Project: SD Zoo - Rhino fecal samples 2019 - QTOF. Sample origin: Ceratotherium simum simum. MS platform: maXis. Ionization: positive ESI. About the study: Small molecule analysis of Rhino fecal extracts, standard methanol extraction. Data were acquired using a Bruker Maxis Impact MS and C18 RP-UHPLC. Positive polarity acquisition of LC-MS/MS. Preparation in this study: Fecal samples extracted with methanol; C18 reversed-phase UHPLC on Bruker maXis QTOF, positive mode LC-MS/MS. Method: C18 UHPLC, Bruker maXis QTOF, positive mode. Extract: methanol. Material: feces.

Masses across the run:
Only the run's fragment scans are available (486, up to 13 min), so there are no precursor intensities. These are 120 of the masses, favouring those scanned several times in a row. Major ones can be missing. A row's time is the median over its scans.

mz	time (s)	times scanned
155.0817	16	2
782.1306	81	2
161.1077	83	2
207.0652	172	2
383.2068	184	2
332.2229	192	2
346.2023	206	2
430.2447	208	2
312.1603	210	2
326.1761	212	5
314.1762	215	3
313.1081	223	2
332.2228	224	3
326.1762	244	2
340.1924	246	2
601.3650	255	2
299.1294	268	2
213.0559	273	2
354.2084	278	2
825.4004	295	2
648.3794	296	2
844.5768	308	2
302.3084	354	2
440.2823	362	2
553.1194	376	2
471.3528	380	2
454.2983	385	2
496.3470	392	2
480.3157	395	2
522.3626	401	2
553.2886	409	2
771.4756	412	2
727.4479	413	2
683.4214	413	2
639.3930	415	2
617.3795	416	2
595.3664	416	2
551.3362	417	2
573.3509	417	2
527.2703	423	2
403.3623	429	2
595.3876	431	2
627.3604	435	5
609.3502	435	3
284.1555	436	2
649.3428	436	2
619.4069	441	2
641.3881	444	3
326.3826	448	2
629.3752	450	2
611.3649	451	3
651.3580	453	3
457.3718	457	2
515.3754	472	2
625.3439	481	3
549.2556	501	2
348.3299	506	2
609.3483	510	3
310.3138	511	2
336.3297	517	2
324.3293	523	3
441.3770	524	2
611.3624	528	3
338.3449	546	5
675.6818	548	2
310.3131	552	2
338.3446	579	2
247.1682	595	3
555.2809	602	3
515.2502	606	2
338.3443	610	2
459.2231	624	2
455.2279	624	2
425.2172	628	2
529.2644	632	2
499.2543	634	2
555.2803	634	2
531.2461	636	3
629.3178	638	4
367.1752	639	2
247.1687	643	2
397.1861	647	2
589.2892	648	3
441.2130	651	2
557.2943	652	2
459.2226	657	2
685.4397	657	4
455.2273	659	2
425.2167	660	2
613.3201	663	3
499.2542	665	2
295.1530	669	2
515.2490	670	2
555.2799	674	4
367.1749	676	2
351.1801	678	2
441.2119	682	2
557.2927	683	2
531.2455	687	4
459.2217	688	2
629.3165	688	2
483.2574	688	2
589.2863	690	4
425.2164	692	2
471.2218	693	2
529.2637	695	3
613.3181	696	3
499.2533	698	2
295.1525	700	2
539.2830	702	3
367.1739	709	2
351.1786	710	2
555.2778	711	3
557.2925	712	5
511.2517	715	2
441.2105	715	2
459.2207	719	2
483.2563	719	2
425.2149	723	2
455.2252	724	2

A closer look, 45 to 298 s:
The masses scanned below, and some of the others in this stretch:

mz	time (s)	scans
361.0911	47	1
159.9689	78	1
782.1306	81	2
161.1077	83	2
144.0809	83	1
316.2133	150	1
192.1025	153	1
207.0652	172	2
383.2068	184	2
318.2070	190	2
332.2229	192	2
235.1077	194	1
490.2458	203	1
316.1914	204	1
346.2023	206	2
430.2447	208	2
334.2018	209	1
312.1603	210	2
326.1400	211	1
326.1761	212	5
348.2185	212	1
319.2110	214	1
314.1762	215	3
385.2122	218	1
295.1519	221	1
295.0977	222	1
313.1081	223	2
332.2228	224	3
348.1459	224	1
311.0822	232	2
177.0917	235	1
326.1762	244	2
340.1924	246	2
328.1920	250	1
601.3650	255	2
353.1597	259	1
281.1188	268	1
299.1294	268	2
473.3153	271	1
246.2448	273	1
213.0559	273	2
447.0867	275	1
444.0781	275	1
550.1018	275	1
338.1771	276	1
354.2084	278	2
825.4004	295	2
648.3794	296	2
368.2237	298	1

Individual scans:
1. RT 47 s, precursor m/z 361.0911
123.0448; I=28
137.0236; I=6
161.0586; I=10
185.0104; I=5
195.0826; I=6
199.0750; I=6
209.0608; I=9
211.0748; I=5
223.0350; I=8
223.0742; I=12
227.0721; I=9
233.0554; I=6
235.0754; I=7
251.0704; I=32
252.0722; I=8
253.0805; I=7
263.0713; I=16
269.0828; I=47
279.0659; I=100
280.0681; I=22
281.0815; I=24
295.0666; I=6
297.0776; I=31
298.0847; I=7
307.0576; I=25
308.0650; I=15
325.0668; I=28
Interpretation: Likely formula C18H16O8 ([M+H]+, ion C18H17O8+).
Peak assignments: 137.0236 C7H5O3+ | 195.0826 C14H11O+ | 199.0750 C13H11O2+ | 209.0608 C14H9O2+ | 211.0748 C14H11O2+ | 227.0721 C14H11O3+ | 235.0754 C16H11O2+ | 251.0704 C16H11O3+ | 263.0713 C17H11O3+ | 269.0828 C16H13O4+ loss of C2H4O4 | 279.0659 C17H11O4+ | 281.0815 C17H13O4+ loss of CH4O4 | 297.0776 C17H13O5+ loss of CH2O2 + H2O

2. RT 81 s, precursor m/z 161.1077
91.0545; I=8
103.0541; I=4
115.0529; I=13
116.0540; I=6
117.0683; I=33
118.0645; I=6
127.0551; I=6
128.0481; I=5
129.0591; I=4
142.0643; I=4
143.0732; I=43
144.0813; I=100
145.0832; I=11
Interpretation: [M+H]+ of C10H12N2, probably Tryptamine, NCCc1c[nH]c2ccccc12. Class: Indoles and derivatives.
Peak assignments: 91.0545 C7H7+ loss of C3H6N2 | 118.0645 C8H8N+ loss of C2H5N | 144.0813 C10H10N+ loss of NH3
Chance of each structure for C10H12N2 [M+H]+: Tryptamine, NCCc1c[nH]c2ccccc12: 83% | other: 17%

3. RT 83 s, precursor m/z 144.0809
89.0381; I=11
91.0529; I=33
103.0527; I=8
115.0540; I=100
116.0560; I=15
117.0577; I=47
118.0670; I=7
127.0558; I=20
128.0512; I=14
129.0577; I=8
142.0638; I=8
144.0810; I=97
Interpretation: Appears at about the same time as scan 2, and together they fit one molecule, C10H12N2, as [M+H]+ there and [M+H-NH3]+ here. The ion is then C10H10N+.
Peak assignments: 89.0381 C7H5+ loss of C3H5N | 115.0540 C9H7+ loss of CH3N | 127.0558 C10H7+ loss of NH3 | 128.0512 C9H6N+ loss of CH4 | 144.0810 precursor

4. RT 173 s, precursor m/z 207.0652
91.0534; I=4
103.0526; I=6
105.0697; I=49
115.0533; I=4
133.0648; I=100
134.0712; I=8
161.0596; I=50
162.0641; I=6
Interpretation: Composition C11H11O4+; not identified further.
Peak assignments: 91.0534 C7H7+ | 105.0697 C8H9+ | 133.0648 C9H9O+ loss of C2H2O3 | 161.0596 C10H9O2+ loss of CH2O2

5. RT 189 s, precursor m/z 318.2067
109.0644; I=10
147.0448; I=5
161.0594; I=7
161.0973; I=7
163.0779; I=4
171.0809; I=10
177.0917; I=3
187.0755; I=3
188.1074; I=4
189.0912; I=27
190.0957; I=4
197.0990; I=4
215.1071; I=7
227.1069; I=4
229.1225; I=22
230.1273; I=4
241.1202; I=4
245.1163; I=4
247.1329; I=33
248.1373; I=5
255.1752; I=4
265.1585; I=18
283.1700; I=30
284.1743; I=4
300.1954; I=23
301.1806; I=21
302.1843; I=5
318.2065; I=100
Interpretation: Composition C19H28NO3+; not identified further.
Peak assignments: 109.0644 C7H9O+ | 147.0448 C9H7O2+ | 161.0594 C10H9O2+ | 161.0973 C11H13O+ | 171.0809 C12H11O+ | 177.0917 C11H13O2+ | 187.0755 C12H11O2+ | 188.1074 C12H14NO+ | 189.0912 C12H13O2+ | 215.1071 C14H15O2+ | 229.1225 C15H17O2+ loss of C4H11NO | 247.1329 C15H19O3+ loss of C4H9N | 255.1752 C18H23O+ loss of CH5NO2 | 265.1585 C19H21O+ loss of 2 H2O + NH3 | 283.1700 C19H23O2+ loss of H2O + NH3 | 300.1954 C19H26NO2+ loss of H2O | 301.1806 C19H25O3+ loss of NH3 | 318.2065 precursor

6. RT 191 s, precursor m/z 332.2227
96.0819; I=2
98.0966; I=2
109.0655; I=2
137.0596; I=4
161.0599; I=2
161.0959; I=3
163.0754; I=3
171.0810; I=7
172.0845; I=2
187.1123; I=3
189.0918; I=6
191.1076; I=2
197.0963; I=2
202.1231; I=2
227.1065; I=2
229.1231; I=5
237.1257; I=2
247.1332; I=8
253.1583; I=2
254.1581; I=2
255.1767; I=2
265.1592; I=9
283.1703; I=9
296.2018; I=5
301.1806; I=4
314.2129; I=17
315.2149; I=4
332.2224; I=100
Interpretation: Ion formula probably C20H30NO3+.
Peak assignments: 96.0819 C6H10N+ | 98.0966 C6H12N+ | 109.0655 C7H9O+ | 161.0599 C10H9O2+ | 161.0959 C11H13O+ | 163.0754 C10H11O2+ | 171.0810 C12H11O+ | 187.1123 C13H15O+ | 189.0918 C12H13O2+ | 191.1076 C12H15O2+ | 202.1231 C13H16NO+ | 229.1231 C15H17O2+ | 247.1332 C15H19O3+ loss of C5H11N | 253.1583 C18H21O+ | 255.1767 C18H23O+ loss of C2H7NO2 | 265.1592 C19H21O+ | 283.1703 C19H23O2+ | 296.2018 C20H26NO+ loss of 2 H2O | 301.1806 C19H25O3+ loss of CH5N | 314.2129 C20H28NO2+ loss of H2O | 332.2224 precursor

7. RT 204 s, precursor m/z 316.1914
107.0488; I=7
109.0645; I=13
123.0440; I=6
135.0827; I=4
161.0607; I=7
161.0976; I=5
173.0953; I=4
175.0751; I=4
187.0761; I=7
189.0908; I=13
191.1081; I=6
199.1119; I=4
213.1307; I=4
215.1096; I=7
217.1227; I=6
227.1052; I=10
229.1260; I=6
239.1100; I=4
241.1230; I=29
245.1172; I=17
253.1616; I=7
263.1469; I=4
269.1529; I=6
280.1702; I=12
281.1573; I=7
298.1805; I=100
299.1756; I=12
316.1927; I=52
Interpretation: Likely formula C19H25NO3 ([M+H]+, ion C19H26NO3+).
Peak assignments: 107.0488 C7H7O+ | 109.0645 C7H9O+ | 161.0607 C10H9O2+ | 161.0976 C11H13O+ | 175.0751 C11H11O2+ | 187.0761 C12H11O2+ | 189.0908 C12H13O2+ | 191.1081 C12H15O2+ | 217.1227 C14H17O2+ loss of C5H9NO | 241.1230 C16H17O2+ loss of C3H9NO | 245.1172 C15H17O3+ loss of C4H9N | 253.1616 C18H21O+ loss of CH5NO2 | 269.1529 C18H21O2+ loss of CH5NO | 280.1702 C19H22NO+ loss of 2 H2O | 298.1805 C19H24NO2+ loss of H2O | 316.1927 precursor
Chance of each structure for C19H25NO3 [M+H]+: CC1=CCC2(O)C(C)N(C)CCC23c2c(C)ccc(O)c2OC13: 6% | CC12CCC3C(CC(=O)C4=CC(=O)CCC43C)C1CCC(=O)N2: 4% | other: 90%

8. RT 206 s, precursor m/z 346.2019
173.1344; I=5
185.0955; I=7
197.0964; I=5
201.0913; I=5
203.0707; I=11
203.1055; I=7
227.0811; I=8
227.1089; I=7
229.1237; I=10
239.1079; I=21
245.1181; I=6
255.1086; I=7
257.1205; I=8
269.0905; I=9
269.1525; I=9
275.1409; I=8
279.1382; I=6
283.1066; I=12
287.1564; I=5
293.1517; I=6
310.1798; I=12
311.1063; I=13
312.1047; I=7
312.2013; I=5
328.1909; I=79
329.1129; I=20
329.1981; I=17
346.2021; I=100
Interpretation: Composition C20H28NO4+; not identified further.
Peak assignments: 173.1344 C13H17+ | 185.0955 C13H13O+ | 197.0964 C14H13O+ | 201.0913 C13H13O2+ | 203.0707 C12H11O3+ | 227.1089 C15H15O2+ | 229.1237 C15H17O2+ | 245.1181 C15H17O3+ | 279.1382 C19H19O2+ | 310.1798 C20H24NO2+ loss of 2 H2O | 328.1909 C20H26NO3+ loss of H2O | 346.2021 precursor

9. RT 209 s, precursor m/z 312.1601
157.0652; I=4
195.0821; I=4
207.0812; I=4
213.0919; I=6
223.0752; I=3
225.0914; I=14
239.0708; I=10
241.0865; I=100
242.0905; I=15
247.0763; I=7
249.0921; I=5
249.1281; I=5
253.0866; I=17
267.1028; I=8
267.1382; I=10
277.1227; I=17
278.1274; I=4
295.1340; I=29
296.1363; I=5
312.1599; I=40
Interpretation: Composition C19H22NO3+; not identified further.
Peak assignments: 213.0919 C14H13O2+ loss of C5H9NO | 225.0914 C15H13O2+ loss of C4H9NO | 239.0708 C15H11O3+ loss of C4H11N | 241.0865 C15H13O3+ loss of C4H9N | 249.0921 C17H13O2+ | 249.1281 C18H17O+ loss of CH5NO2 | 253.0866 C16H13O3+ loss of C3H9N | 267.1028 C17H15O3+ loss of C2H7N | 267.1382 C18H19O2+ loss of CH3NO | 277.1227 C19H17O2+ loss of H2O + NH3 | 295.1340 C19H19O3+ loss of NH3 | 312.1599 precursor

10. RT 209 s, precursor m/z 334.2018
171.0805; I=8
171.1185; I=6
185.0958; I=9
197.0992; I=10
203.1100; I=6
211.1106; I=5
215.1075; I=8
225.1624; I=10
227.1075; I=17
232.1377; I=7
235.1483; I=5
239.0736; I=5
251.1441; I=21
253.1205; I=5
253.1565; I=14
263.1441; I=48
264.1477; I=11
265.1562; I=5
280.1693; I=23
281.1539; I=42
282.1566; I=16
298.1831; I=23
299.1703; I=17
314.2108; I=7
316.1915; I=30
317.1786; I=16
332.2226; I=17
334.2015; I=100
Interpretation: Composition C19H28NO4+; not identified further.
Peak assignments: 171.0805 C12H11O+ | 171.1185 C13H15+ | 185.0958 C13H13O+ | 215.1075 C14H15O2+ | 235.1483 C18H19+ | 251.1441 C18H19O+ | 263.1441 C19H19O+ | 280.1693 C19H22NO+ loss of 3 H2O | 281.1539 C19H21O2+ loss of 2 H2O + NH3 | 298.1831 C19H24NO2+ loss of 2 H2O | 316.1915 C19H26NO3+ loss of H2O | 317.1786 C19H25O4+ loss of NH3 | 334.2015 precursor

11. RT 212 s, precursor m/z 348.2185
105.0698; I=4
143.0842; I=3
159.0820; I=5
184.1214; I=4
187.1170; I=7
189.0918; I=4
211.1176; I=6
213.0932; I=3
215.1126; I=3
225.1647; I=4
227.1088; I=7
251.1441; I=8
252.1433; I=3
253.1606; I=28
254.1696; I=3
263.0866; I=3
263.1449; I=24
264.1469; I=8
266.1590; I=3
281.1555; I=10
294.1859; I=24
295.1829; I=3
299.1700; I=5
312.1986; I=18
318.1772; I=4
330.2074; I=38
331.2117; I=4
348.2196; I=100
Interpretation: Ion formula probably C20H30NO4+.
Peak assignments: 105.0698 C8H9+ | 159.0820 C11H11O+ | 189.0918 C12H13O2+ | 225.1647 C17H21+ | 251.1441 C18H19O+ | 253.1606 C18H21O+ | 263.1449 C19H19O+ | 281.1555 C19H21O2+ | 294.1859 C20H24NO+ loss of 3 H2O | 312.1986 C20H26NO2+ loss of 2 H2O | 330.2074 C20H28NO3+ loss of H2O | 348.2196 precursor

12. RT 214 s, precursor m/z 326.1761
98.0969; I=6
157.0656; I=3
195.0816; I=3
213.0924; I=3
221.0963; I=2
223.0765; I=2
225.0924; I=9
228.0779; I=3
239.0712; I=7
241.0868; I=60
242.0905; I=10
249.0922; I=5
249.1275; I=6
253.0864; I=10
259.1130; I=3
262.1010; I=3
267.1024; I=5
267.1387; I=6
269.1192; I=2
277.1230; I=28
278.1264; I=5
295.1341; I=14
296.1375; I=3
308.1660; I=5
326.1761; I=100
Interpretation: Composition C20H24NO3+; not identified further.
Peak assignments: 98.0969 C6H12N+ | 157.0656 C11H9O+ | 195.0816 C14H11O+ | 213.0924 C14H13O2+ | 225.0924 C15H13O2+ | 239.0712 C15H11O3+ loss of C5H13N | 241.0868 C15H13O3+ loss of C5H11N | 249.0922 C17H13O2+ | 249.1275 C18H17O+ loss of C2H7NO2 | 253.0864 C16H13O3+ loss of C4H11N | 259.1130 C19H15O+ | 267.1024 C17H15O3+ loss of C3H9N | 267.1387 C18H19O2+ loss of C2H5NO | 277.1230 C19H17O2+ | 295.1341 C19H19O3+ loss of CH5N | 308.1660 C20H22NO2+ loss of H2O | 326.1761 precursor

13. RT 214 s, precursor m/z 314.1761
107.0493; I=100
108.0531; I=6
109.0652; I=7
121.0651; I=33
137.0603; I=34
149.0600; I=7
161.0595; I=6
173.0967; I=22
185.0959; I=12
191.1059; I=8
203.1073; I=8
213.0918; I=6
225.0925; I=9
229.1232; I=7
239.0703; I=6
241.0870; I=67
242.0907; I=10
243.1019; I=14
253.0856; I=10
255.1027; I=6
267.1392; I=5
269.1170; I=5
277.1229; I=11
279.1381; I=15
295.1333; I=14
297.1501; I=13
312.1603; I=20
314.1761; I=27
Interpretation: Composition C19H24NO3+; not identified further.
Peak assignments: 107.0493 C7H7O+ | 109.0652 C7H9O+ | 121.0651 C8H9O+ | 149.0600 C9H9O2+ | 161.0595 C10H9O2+ | 173.0967 C12H13O+ | 185.0959 C13H13O+ | 203.1073 C13H15O2+ | 213.0918 C14H13O2+ | 225.0925 C15H13O2+ loss of C4H11NO | 229.1232 C15H17O2+ loss of C4H7NO | 241.0870 C15H13O3+ loss of C4H11N | 243.1019 C15H15O3+ loss of C4H9N | 255.1027 C16H15O3+ loss of C3H9N | 267.1392 C18H19O2+ loss of CH5NO | 269.1170 C17H17O3+ loss of C2H7N | 279.1381 C19H19O2+ loss of H2O + NH3 | 297.1501 C19H21O3+ loss of NH3 | 314.1761 precursor

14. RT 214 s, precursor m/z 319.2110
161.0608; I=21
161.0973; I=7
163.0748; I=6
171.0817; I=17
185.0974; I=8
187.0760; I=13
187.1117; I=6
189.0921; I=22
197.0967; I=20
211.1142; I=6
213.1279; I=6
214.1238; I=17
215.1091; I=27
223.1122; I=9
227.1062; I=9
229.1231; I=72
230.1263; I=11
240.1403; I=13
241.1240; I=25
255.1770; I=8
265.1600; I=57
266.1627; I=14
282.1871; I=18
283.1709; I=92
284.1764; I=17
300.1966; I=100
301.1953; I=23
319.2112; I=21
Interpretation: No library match. Candidate ion formulas, none certain: C17H27N4O2+ 0.45.

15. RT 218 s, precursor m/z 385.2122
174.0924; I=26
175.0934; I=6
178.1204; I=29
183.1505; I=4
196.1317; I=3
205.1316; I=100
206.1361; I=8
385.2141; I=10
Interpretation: Ion formula probably C22H29N2O4+.
Peak assignments: 174.0924 C11H12NO+ | 183.1505 C10H19N2O+ | 385.2141 precursor

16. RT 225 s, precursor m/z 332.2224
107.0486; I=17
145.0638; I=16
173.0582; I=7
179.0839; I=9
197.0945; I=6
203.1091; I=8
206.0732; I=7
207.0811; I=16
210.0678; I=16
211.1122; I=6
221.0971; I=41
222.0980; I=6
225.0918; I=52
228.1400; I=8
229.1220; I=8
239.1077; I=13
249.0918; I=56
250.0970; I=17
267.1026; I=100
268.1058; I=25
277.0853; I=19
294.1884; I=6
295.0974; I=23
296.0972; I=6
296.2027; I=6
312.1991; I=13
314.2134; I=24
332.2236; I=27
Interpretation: Ion formula probably C20H30NO3+. Some main peaks are unassigned, so the spectrum may be mixed.

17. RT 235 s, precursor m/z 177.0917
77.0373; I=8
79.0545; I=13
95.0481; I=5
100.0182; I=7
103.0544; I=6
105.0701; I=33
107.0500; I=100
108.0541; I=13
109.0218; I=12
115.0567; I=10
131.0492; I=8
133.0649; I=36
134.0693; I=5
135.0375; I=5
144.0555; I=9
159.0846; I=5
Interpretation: Composition C11H13O2+; not identified further.
Peak assignments: 79.0545 C6H7+ loss of C5H6O2 | 103.0544 C8H7+ loss of C3H6O2 | 105.0701 C8H9+ loss of C3H4O2 | 107.0500 C7H7O+ loss of C4H6O | 131.0492 C9H7O+ loss of C2H6O | 133.0649 C9H9O+ loss of C2H4O

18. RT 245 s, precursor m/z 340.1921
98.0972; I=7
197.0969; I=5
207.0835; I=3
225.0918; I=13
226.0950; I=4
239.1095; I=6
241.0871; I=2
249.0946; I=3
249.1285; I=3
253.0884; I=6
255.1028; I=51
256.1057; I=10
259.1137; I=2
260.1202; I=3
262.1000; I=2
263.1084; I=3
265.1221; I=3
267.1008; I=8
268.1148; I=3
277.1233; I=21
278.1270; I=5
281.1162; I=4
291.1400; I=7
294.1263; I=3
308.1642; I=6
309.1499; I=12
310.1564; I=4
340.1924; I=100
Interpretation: Composition C21H26NO3+; not identified further.
Peak assignments: 98.0972 C6H12N+ | 197.0969 C14H13O+ | 225.0918 C15H13O2+ | 239.1095 C16H15O2+ | 241.0871 C15H13O3+ loss of C6H13N | 249.1285 C18H17O+ loss of C3H9NO2 | 253.0884 C16H13O3+ loss of C5H13N | 255.1028 C16H15O3+ loss of C5H11N | 259.1137 C19H15O+ | 263.1084 C18H15O2+ | 265.1221 C18H17O2+ loss of C3H9NO | 267.1008 C17H15O3+ loss of C4H11N | 277.1233 C19H17O2+ | 281.1162 C18H17O3+ loss of C3H9N | 291.1400 C20H19O2+ | 308.1642 C20H22NO2+ loss of CH4O | 309.1499 C20H21O3+ loss of CH5N | 340.1924 precursor

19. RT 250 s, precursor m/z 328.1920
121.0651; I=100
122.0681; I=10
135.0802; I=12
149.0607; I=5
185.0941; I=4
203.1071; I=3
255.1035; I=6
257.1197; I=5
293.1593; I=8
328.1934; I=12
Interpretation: Composition C20H26NO3+; not identified further.
Peak assignments: 121.0651 C8H9O+ | 135.0802 C9H11O+ | 149.0607 C9H9O2+ | 255.1035 C16H15O3+ loss of C4H11N | 257.1197 C16H17O3+ loss of C4H9N | 328.1934 precursor

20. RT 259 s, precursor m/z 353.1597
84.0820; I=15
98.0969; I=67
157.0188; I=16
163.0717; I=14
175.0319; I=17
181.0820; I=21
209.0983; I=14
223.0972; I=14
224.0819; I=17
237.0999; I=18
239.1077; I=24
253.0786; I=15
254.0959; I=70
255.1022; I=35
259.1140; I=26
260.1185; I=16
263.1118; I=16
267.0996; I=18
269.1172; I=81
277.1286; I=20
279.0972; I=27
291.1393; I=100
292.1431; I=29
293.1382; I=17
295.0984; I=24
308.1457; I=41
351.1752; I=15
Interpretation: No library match. No formula scored well. Neutral losses: C2H4O2 to 293.1382. Fragments with one fitting formula: 98.0969 C6H12N+, 84.0820 C5H10N+. Possible markers: 84.0820 (lysine or pipecolate immonium).

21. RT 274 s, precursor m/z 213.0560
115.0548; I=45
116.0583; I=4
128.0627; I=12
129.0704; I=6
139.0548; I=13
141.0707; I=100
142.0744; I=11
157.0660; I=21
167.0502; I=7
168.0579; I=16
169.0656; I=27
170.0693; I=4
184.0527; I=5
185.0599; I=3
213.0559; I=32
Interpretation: Composition C13H9O3+; not identified further. Class: Coumarins and derivatives.
Peak assignments: 115.0548 C9H7+ loss of C4H2O3 | 129.0704 C10H9+ loss of C3O3 | 139.0548 C11H7+ loss of C2H2O3 | 141.0707 C11H9+ loss of C2O3 | 157.0660 C11H9O+ loss of C2O2 | 167.0502 C12H7O+ loss of CH2O2 | 169.0656 C12H9O+ loss of CO2 | 213.0559 precursor

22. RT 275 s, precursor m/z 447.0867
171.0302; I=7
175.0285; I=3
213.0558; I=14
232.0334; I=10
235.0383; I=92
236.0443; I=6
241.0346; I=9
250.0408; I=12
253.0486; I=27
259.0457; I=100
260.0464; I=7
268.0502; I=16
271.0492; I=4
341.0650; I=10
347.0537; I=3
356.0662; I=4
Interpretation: Ion formula probably C26H16NaO6+. Class: Coumarins and derivatives. This ion alone may not settle the call.
Peak assignments: 171.0302 C7H7O5+ | 213.0558 C13H9O3+

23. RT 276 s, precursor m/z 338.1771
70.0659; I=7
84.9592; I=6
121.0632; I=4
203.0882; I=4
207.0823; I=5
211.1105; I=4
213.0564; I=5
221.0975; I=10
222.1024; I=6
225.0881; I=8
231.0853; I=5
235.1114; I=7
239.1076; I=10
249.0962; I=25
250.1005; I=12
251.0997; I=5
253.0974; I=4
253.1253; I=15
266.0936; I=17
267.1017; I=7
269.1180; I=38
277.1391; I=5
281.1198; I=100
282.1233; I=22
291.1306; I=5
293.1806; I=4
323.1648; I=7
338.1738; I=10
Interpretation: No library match. Candidate ion formulas, none certain: C21H24NO3+ 0.27. Fragments with one fitting formula: 70.0659 C4H8N+.

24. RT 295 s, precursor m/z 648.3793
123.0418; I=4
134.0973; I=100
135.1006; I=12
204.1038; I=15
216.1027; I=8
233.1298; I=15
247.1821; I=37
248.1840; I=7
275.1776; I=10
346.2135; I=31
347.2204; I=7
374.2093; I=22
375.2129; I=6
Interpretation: [M+H]+ of C36H49N5O6; a weak lead is Nummularine A, CCC(C)C1NC(=O)C2C(CCN2C(=O)C(CC(C)C)NC(=O)C(Cc2ccccc2)NC)Oc2ccc(OC)c(c2)C=CNC1=O or something close to it. Class: Carboxylic acids and derivatives.
Peak assignments: 134.0973 C9H12N+ | 204.1038 C12H14NO2+ | 216.1027 C13H14NO2+ | 233.1298 C13H17N2O2+ | 247.1821 C15H23N2O+ | 275.1776 C16H23N2O2+ | 346.2135 C19H28N3O3+ | 374.2093 C20H28N3O4+
Chance of each structure for C36H49N5O6 [M+H]+: Nummularine A, CCC(C)C1NC(=O)C2C(CCN2C(=O)C(CC(C)C)NC(=O)C(Cc2ccccc2)NC)Oc2ccc(OC)c(c2)C=CNC1=O: 6% | CCC(C)C1NC(=O)C2C(CCN2C(=O)C(NC(=O)C(Cc2ccccc2)NC)C(C)CC)Oc2ccc(OC)c(c2)C=CNC1=O: 6% | other: 88%

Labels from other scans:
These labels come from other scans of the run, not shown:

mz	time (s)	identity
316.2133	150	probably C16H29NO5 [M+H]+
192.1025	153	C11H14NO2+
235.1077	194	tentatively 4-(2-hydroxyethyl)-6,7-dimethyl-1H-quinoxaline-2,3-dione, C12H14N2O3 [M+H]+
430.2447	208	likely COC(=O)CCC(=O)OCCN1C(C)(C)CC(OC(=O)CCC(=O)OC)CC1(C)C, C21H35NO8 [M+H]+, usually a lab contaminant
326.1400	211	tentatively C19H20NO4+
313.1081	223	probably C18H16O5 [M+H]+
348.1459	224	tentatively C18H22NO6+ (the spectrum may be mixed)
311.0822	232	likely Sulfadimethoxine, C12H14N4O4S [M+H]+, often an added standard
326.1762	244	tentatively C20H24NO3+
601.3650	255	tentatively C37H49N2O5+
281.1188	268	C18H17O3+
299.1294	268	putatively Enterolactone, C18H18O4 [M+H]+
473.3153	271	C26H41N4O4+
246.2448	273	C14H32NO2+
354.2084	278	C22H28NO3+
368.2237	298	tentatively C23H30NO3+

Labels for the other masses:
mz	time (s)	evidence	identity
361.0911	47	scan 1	probably C18H16O8 [M+H]+
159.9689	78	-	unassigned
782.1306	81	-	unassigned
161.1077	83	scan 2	likely Tryptamine, C10H12N2 [M+H]+
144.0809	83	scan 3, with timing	probably [M+H-NH3]+ of the molecule that gives 161.1077 (likely Tryptamine)
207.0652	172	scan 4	C11H11O4+
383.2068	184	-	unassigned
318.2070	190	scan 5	C19H28NO3+
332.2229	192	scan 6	tentatively C20H30NO3+
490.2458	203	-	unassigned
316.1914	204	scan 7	probably C19H25NO3 [M+H]+
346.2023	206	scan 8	C20H28NO4+
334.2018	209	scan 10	C19H28NO4+
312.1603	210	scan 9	C19H22NO3+
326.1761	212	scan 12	C20H24NO3+
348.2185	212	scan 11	tentatively C20H30NO4+
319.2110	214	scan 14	unassigned
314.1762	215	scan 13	C19H24NO3+
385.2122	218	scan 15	tentatively C22H29N2O4+
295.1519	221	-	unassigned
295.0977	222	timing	probably [M+H-H2O]+ of the molecule that gives 313.1081 (C18H16O5)
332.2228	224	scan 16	tentatively C20H30NO3+ (the spectrum may be mixed)
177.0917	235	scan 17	C11H13O2+
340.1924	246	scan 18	C21H26NO3+
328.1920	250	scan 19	C20H26NO3+
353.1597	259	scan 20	unassigned
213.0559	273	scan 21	C13H9O3+
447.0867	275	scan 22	tentatively C26H16NaO6+
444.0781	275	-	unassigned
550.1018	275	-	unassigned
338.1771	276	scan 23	unassigned
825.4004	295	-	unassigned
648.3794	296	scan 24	tentatively Nummularine A or an isomer, C36H49N5O6 [M+H]+

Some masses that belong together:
- At 83 s, 2 masses probably come from one molecule, likely Tryptamine (C10H12N2): 161.1077 [M+H]+ and 144.0809 [M+H-NH3]+.
- At 223 s, 2 masses probably come from one molecule, C18H16O5: 313.1081 [M+H]+ and 295.0977 [M+H-H2O]+.